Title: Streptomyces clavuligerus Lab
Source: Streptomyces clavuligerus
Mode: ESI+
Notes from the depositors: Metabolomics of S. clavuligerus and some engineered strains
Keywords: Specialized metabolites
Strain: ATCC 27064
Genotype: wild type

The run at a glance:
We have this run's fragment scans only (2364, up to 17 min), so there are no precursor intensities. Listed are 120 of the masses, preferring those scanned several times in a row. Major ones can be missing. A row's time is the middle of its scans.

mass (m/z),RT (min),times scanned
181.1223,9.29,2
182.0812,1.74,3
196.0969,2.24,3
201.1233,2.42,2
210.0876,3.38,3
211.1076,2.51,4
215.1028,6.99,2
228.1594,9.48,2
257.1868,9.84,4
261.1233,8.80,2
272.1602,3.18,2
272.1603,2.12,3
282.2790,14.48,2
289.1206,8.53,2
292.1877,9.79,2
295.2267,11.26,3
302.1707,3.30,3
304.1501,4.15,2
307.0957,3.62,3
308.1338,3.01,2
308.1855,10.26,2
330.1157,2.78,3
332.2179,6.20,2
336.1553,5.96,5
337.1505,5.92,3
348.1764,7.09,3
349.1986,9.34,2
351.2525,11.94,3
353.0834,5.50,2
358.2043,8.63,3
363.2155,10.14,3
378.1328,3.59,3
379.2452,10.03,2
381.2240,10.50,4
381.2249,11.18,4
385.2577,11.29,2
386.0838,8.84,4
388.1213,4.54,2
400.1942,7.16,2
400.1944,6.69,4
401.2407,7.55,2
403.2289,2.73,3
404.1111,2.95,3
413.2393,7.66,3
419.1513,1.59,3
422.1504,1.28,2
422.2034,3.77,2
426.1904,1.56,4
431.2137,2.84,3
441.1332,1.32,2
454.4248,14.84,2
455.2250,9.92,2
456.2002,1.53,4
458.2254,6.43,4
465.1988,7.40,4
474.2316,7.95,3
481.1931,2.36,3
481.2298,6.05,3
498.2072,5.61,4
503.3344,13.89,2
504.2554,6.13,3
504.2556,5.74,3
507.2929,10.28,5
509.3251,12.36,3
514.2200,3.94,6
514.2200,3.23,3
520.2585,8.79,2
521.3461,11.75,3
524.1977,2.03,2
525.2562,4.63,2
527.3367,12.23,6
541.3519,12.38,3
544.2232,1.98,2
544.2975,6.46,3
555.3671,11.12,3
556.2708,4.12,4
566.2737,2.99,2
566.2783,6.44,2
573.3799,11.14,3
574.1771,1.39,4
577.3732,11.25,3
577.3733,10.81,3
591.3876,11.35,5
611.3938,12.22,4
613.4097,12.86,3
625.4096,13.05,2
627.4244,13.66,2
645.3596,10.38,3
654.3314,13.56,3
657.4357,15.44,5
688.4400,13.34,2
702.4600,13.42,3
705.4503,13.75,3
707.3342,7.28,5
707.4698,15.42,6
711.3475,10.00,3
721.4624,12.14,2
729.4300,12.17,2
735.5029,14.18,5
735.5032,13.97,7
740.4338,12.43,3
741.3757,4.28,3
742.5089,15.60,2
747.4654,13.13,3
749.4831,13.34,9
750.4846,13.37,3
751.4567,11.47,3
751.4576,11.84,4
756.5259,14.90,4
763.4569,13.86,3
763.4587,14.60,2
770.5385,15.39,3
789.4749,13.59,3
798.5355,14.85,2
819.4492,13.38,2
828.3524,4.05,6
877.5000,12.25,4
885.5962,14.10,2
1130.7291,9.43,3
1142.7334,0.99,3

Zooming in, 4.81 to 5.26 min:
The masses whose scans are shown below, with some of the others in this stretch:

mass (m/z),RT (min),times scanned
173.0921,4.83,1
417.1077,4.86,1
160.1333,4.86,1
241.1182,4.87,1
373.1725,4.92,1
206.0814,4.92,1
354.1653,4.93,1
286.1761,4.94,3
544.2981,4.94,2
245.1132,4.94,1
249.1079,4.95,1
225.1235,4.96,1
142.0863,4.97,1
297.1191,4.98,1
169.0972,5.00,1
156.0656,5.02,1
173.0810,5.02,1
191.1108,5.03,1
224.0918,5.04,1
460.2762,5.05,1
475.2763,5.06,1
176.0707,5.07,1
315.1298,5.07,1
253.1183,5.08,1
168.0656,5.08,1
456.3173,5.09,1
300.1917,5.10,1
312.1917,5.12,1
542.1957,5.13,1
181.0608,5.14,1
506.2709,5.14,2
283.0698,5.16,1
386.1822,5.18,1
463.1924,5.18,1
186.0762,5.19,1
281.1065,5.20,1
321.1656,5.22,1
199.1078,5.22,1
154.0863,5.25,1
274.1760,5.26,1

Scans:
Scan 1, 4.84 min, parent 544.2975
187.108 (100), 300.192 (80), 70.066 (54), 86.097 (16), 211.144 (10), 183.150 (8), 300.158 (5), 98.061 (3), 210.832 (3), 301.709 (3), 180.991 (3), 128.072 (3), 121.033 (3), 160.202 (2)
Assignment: Likely formula C24H41N5O9 ([M+H]+, ion C24H42N5O9+). Estimated probability 0.98.
Annotated peaks:
  300.192 C14H26N3O4+
  211.144 C11H19N2O2+
  187.108 C8H15N2O3+
  183.150 C10H19N2O+
  86.097 C5H12N+
  70.066 C4H8N+

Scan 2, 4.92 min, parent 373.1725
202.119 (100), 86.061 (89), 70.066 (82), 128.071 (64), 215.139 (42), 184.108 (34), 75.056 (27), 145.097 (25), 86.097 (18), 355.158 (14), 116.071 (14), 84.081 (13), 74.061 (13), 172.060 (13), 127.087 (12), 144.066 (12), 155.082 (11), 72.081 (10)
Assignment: Best ion formula, uncertain: C15H25N4O7+. Estimated probability 0.59.
Annotated peaks:
  215.139 C10H19N2O3+
  202.119 C8H16N3O3+
  184.108 C8H14N3O2+
  172.060 C7H10NO4+
  155.082 C7H11N2O2+
  145.097 C6H13N2O2+
  144.066 C6H10NO3+
  128.071 C6H10NO2+
  127.087 C6H11N2O+
  116.071 C5H10NO2+
  86.097 C5H12N+
  86.061 C4H8NO+
  84.081 C5H10N+
  75.056 C2H7N2O+
  74.061 C3H8NO+
  72.081 C4H10N+
  70.066 C4H8N+

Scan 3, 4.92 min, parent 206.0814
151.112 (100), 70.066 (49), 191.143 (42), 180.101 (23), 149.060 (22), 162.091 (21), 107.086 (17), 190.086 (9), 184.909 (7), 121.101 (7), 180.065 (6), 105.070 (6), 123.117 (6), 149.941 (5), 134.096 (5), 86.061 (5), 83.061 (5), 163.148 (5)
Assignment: Best ion formula, uncertain: C11H12NO3+. Some main peaks are unassigned, so the spectrum may be mixed.

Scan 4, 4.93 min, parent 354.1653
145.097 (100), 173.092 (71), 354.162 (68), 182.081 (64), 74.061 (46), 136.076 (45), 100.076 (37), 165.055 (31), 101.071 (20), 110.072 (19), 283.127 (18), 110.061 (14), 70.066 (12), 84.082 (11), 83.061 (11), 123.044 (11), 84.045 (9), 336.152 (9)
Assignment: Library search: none. Formula candidates: C16H24N3O6+ 0.78. Top candidate: [M+H]+ of C16H23N3O6. Assuming C16H24N3O6+: assigned ions: 182.081 C9H12NO3+, 173.092 C7H13N2O3+, 165.055 C9H9O3+, 145.097 C6H13N2O2+, 136.076 C8H10NO+, 123.044 C7H7O2+, 110.072 C5H8N3+, 110.061 C6H8NO+, 101.071 C4H9N2O+, 100.076 C5H10NO+, 84.082 C5H10N+, 84.045 C4H6NO+, 83.061 C4H7N2+, 74.061 C3H8NO+, 70.066 C4H8N+.

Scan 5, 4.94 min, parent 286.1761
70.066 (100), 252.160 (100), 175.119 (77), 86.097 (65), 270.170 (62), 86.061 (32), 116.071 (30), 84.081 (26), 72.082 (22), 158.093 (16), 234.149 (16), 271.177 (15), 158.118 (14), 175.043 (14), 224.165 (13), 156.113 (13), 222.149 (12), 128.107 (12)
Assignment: Best ion formula, uncertain: C13H24N3O4+. Estimated probability 0.63.
Annotated peaks:
  158.118 C8H16NO2+
  158.093 C6H12N3O2+
  156.113 C7H14N3O+
  128.107 C7H14NO+
  116.071 C5H10NO2+
  86.097 C5H12N+
  86.061 C4H8NO+
  84.081 C5H10N+
  72.082 C4H10N+
  70.066 C4H8N+

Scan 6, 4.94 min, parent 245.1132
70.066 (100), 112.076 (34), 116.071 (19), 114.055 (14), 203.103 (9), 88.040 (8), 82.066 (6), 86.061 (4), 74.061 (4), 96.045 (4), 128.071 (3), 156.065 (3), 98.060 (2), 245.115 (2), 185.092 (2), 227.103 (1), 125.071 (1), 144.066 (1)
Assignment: Likely formula C10H16N2O5 ([M+H]+, ion C10H17N2O5+). Estimated probability 0.98. Likely class: Carboxylic acids and derivatives.
Annotated peaks:
  245.115 C10H17N2O5+ precursor
  203.103 C8H15N2O4+ (loss of C2H2O)
  116.071 C5H10NO2+
  114.055 C5H8NO2+
  112.076 C6H10NO+
  88.040 C3H6NO2+
  86.061 C4H8NO+
  82.066 C5H8N+
  70.066 C4H8N+
Possible structures for C10H16N2O5 [M+H]+ (probability):
  CC(=O)N1CCCC1C(=O)NC(CO)C(=O)O (in silico), p=9%
  Prolylglutamic acid, O=C(O)CCC(NC(=O)C1CCCN1)C(=O)O, p=3%
  not listed, p=88%

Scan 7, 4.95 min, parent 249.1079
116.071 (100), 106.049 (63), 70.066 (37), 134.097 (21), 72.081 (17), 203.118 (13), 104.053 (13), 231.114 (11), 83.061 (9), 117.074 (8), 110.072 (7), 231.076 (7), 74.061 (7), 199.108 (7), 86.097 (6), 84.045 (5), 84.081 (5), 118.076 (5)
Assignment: Best ion formula, uncertain: C9H17N2O6+. Estimated probability 0.59. Likely class: Carboxylic acids and derivatives.
Annotated peaks:
  116.071 C5H10NO2+
  106.049 C3H8NO3+
  86.097 C5H12N+
  84.081 C5H10N+
  84.045 C4H6NO+
  83.061 C4H7N2+
  74.061 C3H8NO+
  72.081 C4H10N+
  70.066 C4H8N+

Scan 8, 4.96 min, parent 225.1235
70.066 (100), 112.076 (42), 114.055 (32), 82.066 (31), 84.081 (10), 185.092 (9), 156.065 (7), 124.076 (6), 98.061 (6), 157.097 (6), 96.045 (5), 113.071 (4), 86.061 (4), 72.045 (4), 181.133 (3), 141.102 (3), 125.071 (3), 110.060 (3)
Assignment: Composition C11H17N2O3+; not identified further. Estimated probability 0.98. Likely class: Carboxylic acids and derivatives.
Annotated peaks:
  185.092 C8H13N2O3+ (loss of C3H4)
  157.097 C7H13N2O2+ (loss of C4H4O)
  156.065 C7H10NO3+ (loss of C4H7N)
  124.076 C7H10NO+
  114.055 C5H8NO2+
  113.071 C5H9N2O+
  112.076 C6H10NO+
  98.061 C5H8NO+
  96.045 C5H6NO+
  86.061 C4H8NO+
  84.081 C5H10N+
  82.066 C5H8N+
  70.066 C4H8N+

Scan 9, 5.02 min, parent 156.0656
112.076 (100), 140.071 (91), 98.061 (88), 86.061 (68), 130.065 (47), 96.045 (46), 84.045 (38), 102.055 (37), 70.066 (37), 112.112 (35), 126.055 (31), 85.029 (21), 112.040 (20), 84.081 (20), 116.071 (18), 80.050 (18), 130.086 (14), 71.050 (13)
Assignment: Composition C7H10NO3+; not identified further. Estimated probability 1.00.
Annotated peaks:
  126.055 C6H8NO2+ (loss of CH2O)
  112.076 C6H10NO+ (loss of CO2)
  112.040 C5H6NO2+ (loss of C2H4O)
  102.055 C4H8NO2+ (loss of C3H2O)
  98.061 C5H8NO+ (loss of C2H2O2)
  96.045 C5H6NO+ (loss of C2H4O2)
  86.061 C4H8NO+ (loss of C3H2O2)
  85.029 C4H5O2+ (loss of C3H5NO)
  84.081 C5H10N+ (loss of C2O3)
  84.045 C4H6NO+ (loss of C3H4O2)
  80.050 C5H6N+ (loss of C2H4O3)
  71.050 C4H7O+ (loss of C3H3NO2)
  70.066 C4H8N+ (loss of C3H2O3)

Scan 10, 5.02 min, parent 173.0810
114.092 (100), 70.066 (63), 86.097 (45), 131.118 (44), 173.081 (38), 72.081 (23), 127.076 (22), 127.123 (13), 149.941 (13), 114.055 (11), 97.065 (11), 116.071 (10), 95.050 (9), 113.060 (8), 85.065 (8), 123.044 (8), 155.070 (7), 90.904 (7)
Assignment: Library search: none. Formula: undetermined. Neutral losses: CH2O2 to 127.076. Fragments with one fitting formula: 155.070 C8H11O3+, 127.076 C7H11O2+, 116.071 C5H10NO2+, 114.055 C5H8NO2+, 113.060 C6H9O2+, 97.065 C6H9O+, 95.050 C6H7O+, 85.065 C5H9O+.

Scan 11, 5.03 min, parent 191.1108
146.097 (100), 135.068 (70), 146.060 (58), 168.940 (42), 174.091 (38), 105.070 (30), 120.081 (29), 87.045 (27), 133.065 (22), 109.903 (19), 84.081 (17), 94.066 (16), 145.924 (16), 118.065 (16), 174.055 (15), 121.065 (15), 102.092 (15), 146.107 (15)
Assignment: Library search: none. Formula: undetermined. Fragments with one fitting formula: 87.045 C4H7O2+.

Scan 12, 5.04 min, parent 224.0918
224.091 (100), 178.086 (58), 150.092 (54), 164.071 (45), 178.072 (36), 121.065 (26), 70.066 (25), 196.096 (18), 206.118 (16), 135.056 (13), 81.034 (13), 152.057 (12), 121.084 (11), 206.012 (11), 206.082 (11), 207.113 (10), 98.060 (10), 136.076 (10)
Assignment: Likely formula C11H13NO4 ([M+H]+, ion C11H14NO4+). Estimated probability 0.76.
Annotated peaks:
  224.091 C11H14NO4+ precursor
  206.082 C11H12NO3+ (loss of H2O)
  178.086 C10H12NO2+ (loss of CH2O2)
  164.071 C9H10NO2+ (loss of C2H4O2)
  150.092 C9H12NO+ (loss of C2H2O3)
  136.076 C8H10NO+ (loss of C3H4O3)
  121.065 C8H9O+
  98.060 C5H8NO+
  81.034 C5H5O+
  70.066 C4H8N+

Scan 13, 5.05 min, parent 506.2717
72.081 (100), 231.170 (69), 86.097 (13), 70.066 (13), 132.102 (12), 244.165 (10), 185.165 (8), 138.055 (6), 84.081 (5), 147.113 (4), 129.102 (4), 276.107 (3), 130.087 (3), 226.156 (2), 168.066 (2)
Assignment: Best ion formula, uncertain: C22H40N3O10+. Estimated probability 0.88.
Annotated peaks:
  244.165 C11H22N3O3+
  231.170 C11H23N2O3+
  185.165 C10H21N2O+
  147.113 C6H15N2O2+
  138.055 C7H8NO2+
  132.102 C6H14NO2+
  129.102 C6H13N2O+
  86.097 C5H12N+
  84.081 C5H10N+
  72.081 C4H10N+
  70.066 C4H8N+

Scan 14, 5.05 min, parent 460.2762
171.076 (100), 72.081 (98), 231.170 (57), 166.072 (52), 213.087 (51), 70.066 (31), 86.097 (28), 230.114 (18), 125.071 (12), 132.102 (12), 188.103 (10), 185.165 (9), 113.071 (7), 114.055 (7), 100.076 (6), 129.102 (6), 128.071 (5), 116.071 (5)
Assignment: Best ion formula, uncertain: C20H38N5O7+. Estimated probability 0.60.
Annotated peaks:
  231.170 C11H23N2O3+
  230.114 C9H16N3O4+
  213.087 C9H13N2O4+
  188.103 C7H14N3O3+
  185.165 C10H21N2O+
  171.076 C7H11N2O3+
  166.072 C6H8N5O+
  132.102 C6H14NO2+
  129.102 C6H13N2O+
  128.071 C6H10NO2+
  125.071 C6H9N2O+
  116.071 C5H10NO2+
  114.055 C5H8NO2+
  113.071 C5H9N2O+
  100.076 C5H10NO+
  86.097 C5H12N+
  72.081 C4H10N+
  70.066 C4H8N+

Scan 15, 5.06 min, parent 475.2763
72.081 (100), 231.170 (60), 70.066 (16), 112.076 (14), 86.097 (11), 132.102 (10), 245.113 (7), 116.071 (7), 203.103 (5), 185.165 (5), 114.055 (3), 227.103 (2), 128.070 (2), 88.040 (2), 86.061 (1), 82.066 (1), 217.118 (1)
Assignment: Best ion formula, uncertain: C21H39N4O8+. Estimated probability 0.53.
Annotated peaks:
  245.113 C10H17N2O5+
  231.170 C11H23N2O3+
  203.103 C8H15N2O4+
  185.165 C10H21N2O+
  132.102 C6H14NO2+
  116.071 C5H10NO2+
  112.076 C6H10NO+
  86.097 C5H12N+
  72.081 C4H10N+
  70.066 C4H8N+

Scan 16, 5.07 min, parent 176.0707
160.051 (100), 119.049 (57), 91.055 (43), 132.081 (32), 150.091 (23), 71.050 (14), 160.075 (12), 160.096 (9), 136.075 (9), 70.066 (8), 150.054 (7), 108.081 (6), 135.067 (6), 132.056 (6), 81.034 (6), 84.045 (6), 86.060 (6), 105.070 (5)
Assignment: Composition C10H10NO2+; not identified further. A better scan would help confirm this. Estimated probability 0.97.
Annotated peaks:
  150.054 C8H8NO2+ (loss of C2H2)
  132.081 C9H10N+ (loss of CO2)
  119.049 C8H7O+ (loss of C2H3NO)
  105.070 C8H9+ (loss of C2HNO2)
  91.055 C7H7+ (loss of C3H3NO2)
  84.045 C4H6NO+ (loss of C6H4O)
  81.034 C5H5O+ (loss of C5H5NO)
  71.050 C4H7O+

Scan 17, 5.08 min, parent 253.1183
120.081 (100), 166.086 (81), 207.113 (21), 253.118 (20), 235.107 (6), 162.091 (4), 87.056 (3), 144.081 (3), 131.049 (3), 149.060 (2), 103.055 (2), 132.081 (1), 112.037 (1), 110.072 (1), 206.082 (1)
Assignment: [M+H]+ of C12H16N2O4. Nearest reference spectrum Ser-phe, NC(CO)C(=O)NC(Cc1ccccc1)C(=O)O; the fit is partial, so an isomer is as likely. Class: Organic acids and derivatives / Carboxylic acids and derivatives.
Annotated peaks:
  253.118 C12H17N2O4+ precursor
  235.107 C12H15N2O3+ (loss of H2O)
  207.113 C11H15N2O2+ (loss of CH2O2)
  166.086 C9H12NO2+ (loss of C3H5NO2)
  162.091 C10H12NO+ (loss of C2H5NO3)
  149.060 C9H9O2+
  144.081 C10H10N+
  131.049 C9H7O+
  120.081 C8H10N+
  87.056 C3H7N2O+

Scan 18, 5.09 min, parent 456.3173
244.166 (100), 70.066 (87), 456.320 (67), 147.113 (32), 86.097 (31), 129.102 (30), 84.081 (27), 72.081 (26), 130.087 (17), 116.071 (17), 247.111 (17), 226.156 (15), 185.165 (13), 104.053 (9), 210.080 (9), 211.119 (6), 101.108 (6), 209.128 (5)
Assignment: Likely formula C22H41N5O5 ([M+H]+, ion C22H42N5O5+). Estimated probability 0.99. Likely class: Polypeptides.
Annotated peaks:
  456.320 C22H42N5O5+ precursor
  244.166 C11H22N3O3+
  226.156 C11H20N3O2+
  211.119 C9H15N4O2+
  209.128 C11H17N2O2+
  185.165 C10H21N2O+
  147.113 C6H15N2O2+
  130.087 C6H12NO2+
  129.102 C6H13N2O+
  116.071 C5H10NO2+
  101.108 C5H13N2+
  86.097 C5H12N+
  84.081 C5H10N+
  72.081 C4H10N+
  70.066 C4H8N+
Possible structures for C22H41N5O5 [M+H]+ (probability):
  CC(C)CC(N)C(=O)NC(C(=O)N1CCCC1C(=O)NC(CCCCN)C(=O)O)C(C)C (in silico), p=4%
  CCC(C)C(NC(=O)C(N)C(C)C)C(=O)N1CCCC1C(=O)NC(CCCCN)C(=O)O (in silico), p=3%
  CC(C)CC(NC(=O)C(N)C(C)C)C(=O)N1CCCC1C(=O)NC(CCCCN)C(=O)O (in silico), p=3%
  not listed, p=90%

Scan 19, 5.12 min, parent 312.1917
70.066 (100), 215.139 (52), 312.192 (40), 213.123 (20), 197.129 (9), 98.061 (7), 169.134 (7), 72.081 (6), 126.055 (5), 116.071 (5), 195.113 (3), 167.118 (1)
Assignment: Likely formula C15H25N3O4 ([M+H]+, ion C15H26N3O4+). Estimated probability 1.00. Likely class: Polypeptides.
Annotated peaks:
  312.192 C15H26N3O4+ precursor
  215.139 C10H19N2O3+ (loss of C5H7NO)
  213.123 C10H17N2O3+ (loss of C5H9NO)
  197.129 C10H17N2O2+
  169.134 C9H17N2O+
  126.055 C6H8NO2+
  116.071 C5H10NO2+
  98.061 C5H8NO+
  72.081 C4H10N+
  70.066 C4H8N+
Possible structures for C15H25N3O4 [M+H]+ (probability):
  Pro-Pro-Val, CC(C)C(NC(=O)C1CCCN1C(=O)C1CCCN1)C(=O)O, p=39%
  Val-pro-pro, CC(C)C(N)C(=O)N1CCCC1C(=O)N1CCCC1C(=O)O, p=11%
  Pro-Val-Pro, CC(C)C(NC(=O)C1CCCN1)C(=O)N1CCCC1C(=O)O, p=7%
  not listed, p=43%

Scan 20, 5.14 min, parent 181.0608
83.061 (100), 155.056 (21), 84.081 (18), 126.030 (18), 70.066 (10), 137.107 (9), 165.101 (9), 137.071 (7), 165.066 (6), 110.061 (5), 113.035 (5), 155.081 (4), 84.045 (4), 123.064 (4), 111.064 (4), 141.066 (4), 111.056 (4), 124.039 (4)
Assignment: Best ion formula, uncertain: C8H9N2O3+. Estimated probability 0.63.
Annotated peaks:
  137.071 C7H9N2O+ (loss of CO2)
  113.035 C4H5N2O2+ (loss of C4H4O)
  110.061 C6H8NO+ (loss of C2HNO2)
  84.045 C4H6NO+ (loss of C4H3NO2)
  83.061 C4H7N2+ (loss of C4H2O3)

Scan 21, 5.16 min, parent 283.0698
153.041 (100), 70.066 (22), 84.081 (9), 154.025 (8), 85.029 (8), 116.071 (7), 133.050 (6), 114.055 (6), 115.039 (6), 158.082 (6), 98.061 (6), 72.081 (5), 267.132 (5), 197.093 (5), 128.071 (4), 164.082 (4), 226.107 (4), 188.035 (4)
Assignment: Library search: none. Formula: undetermined. Fragments with one fitting formula: 133.050 C5H9O4+, 116.071 C5H10NO2+, 115.039 C5H7O3+, 114.055 C5H8NO2+, 98.061 C5H8NO+.

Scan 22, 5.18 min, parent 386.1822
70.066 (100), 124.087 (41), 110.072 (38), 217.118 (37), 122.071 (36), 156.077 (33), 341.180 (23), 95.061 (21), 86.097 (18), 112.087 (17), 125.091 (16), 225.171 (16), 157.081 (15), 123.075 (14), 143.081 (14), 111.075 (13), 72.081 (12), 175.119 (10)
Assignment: Best ion formula, uncertain: C19H24N5O4+. This spectrum alone may not be enough to confirm it. Estimated probability 0.67.
Annotated peaks:
  217.118 C9H17N2O4+
  175.119 C6H15N4O2+
  156.077 C6H10N3O2+
  143.081 C6H11N2O2+
  124.087 C6H10N3+
  122.071 C6H8N3+
  112.087 C5H10N3+
  110.072 C5H8N3+
  95.061 C5H7N2+
  86.097 C5H12N+
  72.081 C4H10N+
  70.066 C4H8N+

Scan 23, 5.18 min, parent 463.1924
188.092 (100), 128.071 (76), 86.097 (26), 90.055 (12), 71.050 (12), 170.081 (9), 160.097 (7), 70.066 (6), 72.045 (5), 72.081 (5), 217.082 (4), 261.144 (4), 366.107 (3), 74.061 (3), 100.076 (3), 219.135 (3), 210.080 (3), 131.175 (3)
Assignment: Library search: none. Formula: undetermined. Fragments with one fitting formula: 160.097 C7H14NO3+, 128.071 C6H10NO2+, 90.055 C3H8NO2+, 72.045 C3H6NO+.

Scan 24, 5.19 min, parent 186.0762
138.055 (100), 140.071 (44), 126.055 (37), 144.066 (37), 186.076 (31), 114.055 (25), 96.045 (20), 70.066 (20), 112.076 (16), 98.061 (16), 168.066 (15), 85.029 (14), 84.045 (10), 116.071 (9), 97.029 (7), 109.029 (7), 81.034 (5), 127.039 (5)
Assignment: Composition C8H12NO4+; not identified further. A better scan would help confirm this. Estimated probability 0.98.
Annotated peaks:
  186.076 C8H12NO4+ precursor
  168.066 C8H10NO3+ (loss of H2O)
  144.066 C6H10NO3+ (loss of C2H2O)
  140.071 C7H10NO2+ (loss of CH2O2)
  138.055 C7H8NO2+ (loss of CH4O2)
  127.039 C6H7O3+ (loss of C2H5NO)
  126.055 C6H8NO2+ (loss of C2H4O2)
  116.071 C5H10NO2+ (loss of C3H2O2)
  114.055 C5H8NO2+ (loss of C3H4O2)
  112.076 C6H10NO+ (loss of C2H2O3)
  109.029 C6H5O2+ (loss of C2H7NO2)
  98.061 C5H8NO+ (loss of C3H4O3)
  97.029 C5H5O2+ (loss of C3H7NO2)
  96.045 C5H6NO+ (loss of C3H6O3)
  85.029 C4H5O2+
  84.045 C4H6NO+
  81.034 C5H5O+
  70.066 C4H8N+

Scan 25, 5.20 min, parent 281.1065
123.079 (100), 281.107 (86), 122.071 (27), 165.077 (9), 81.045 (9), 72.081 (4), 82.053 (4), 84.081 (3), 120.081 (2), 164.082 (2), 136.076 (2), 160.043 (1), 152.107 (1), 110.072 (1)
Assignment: Tentatively Cc1ncc(Cn2c(C)c(CCO)sc2=O)c(N)n1 (C12H16N4O2S, [M+H]+). Estimated probability 0.66.
Annotated peaks:
  281.107 C12H17N4O2S+ precursor
  165.077 C7H9N4O+
  123.079 C6H9N3+•
  122.071 C6H8N3+
  81.045 C4H5N2+
Possible structures for C12H16N4O2S [M+H]+ (probability):
  Cc1ncc(Cn2c(C)c(CCO)sc2=O)c(N)n1, p=66%
  not listed, p=34%

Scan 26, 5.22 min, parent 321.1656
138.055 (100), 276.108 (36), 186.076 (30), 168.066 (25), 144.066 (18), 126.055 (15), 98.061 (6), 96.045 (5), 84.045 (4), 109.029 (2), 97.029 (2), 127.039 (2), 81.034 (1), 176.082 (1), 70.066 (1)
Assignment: Composition C13H25N2O7+; not identified further. Estimated probability 1.00. Likely class: Organooxygen compounds.
Annotated peaks:
  276.108 C11H18NO7+ (loss of C2H7N)
  186.076 C8H12NO4+
  168.066 C8H10NO3+
  144.066 C6H10NO3+
  138.055 C7H8NO2+
  126.055 C6H8NO2+
  98.061 C5H8NO+
  96.045 C5H6NO+
  84.045 C4H6NO+

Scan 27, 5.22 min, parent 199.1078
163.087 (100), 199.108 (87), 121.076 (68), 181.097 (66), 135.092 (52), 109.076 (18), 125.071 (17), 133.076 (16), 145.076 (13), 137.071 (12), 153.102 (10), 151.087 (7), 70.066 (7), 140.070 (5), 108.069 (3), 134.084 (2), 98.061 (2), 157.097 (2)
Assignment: Likely formula C9H14N2O3 ([M+H]+, ion C9H15N2O3+). Estimated probability 0.99. Likely class: Diazines.
Annotated peaks:
  199.108 C9H15N2O3+ precursor
  181.097 C9H13N2O2+ (loss of H2O)
  163.087 C9H11N2O+ (loss of 2 H2O)
  153.102 C8H13N2O+ (loss of CH2O2)
  151.087 C8H11N2O+ (loss of CH4O2)
  145.076 C9H9N2+ (loss of 3 H2O)
  140.070 C7H10NO2+ (loss of C2H5NO)
  137.071 C7H9N2O+ (loss of C2H6O2)
  135.092 C8H11N2+ (loss of CH2O2 + H2O)
  133.076 C8H9N2+
  125.071 C6H9N2O+ (loss of C3H6O2)
  121.076 C7H9N2+ (loss of C2H6O3)
  109.076 C6H9N2+ (loss of C3H6O3)
  70.066 C4H8N+
Possible structures for C9H14N2O3 [M+H]+ (probability):
  2-Methyl-3-(2',3',4'-trihydroxybutyl)pyrazine, Cc1nccnc1CC(O)C(O)CO, p=26%
  4-(6-methylpyrazin-2-yl)butane-1,2,3-triol, Cc1cncc(CC(O)C(O)CO)n1, p=22%
  not listed, p=52%

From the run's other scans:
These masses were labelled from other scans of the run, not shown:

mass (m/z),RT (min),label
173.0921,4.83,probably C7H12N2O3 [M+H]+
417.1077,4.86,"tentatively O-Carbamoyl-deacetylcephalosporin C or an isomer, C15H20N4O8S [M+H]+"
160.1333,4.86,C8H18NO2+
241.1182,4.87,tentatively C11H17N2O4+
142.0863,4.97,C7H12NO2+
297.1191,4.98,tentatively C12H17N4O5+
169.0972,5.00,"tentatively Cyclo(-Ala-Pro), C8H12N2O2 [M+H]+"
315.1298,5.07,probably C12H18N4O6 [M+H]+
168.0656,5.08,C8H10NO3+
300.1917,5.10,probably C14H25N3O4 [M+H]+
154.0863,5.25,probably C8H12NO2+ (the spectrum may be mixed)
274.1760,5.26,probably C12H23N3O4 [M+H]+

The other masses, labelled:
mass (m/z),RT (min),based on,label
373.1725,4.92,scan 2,tentatively C15H25N4O7+
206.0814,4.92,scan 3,tentatively C11H12NO3+ (the spectrum may be mixed)
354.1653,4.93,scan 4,no label
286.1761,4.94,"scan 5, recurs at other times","tentatively C13H24N3O4+ (perhaps background, or a peak's tail)"
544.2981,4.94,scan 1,probably C24H41N5O9 [M+H]+
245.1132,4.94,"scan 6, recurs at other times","probably C10H16N2O5 [M+H]+ (perhaps background, or a peak's tail)"
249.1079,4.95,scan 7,tentatively C9H17N2O6+
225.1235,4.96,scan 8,C11H17N2O3+
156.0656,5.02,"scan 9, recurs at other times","C7H10NO3+ (perhaps background, or a peak's tail)"
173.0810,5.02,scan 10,no label
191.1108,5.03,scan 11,no label
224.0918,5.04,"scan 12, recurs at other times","probably C11H13NO4 [M+H]+ (perhaps background, or a peak's tail)"
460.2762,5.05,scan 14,tentatively C20H38N5O7+
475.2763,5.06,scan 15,tentatively C21H39N4O8+
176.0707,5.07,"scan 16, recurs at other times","probably C10H10NO2+ (perhaps background, or a peak's tail)"
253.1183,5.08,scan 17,"tentatively Ser-phe or an isomer, C12H16N2O4 [M+H]+"
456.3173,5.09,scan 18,probably C22H41N5O5 [M+H]+
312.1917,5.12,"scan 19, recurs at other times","probably C15H25N3O4 [M+H]+ (perhaps background, or a peak's tail)"
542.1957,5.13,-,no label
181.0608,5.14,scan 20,tentatively C8H9N2O3+
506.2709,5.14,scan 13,tentatively C22H40N3O10+
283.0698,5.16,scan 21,no label
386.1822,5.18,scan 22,tentatively C19H24N5O4+
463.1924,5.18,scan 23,no label
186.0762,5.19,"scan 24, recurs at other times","probably C8H12NO4+ (perhaps background, or a peak's tail)"
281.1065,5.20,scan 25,"tentatively Cc1ncc(Cn2c(C)c(CCO)sc2=O)c(N)n1, C12H16N4O2S [M+H]+"
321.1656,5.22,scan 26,C13H25N2O7+
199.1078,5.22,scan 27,probably C9H14N2O3 [M+H]+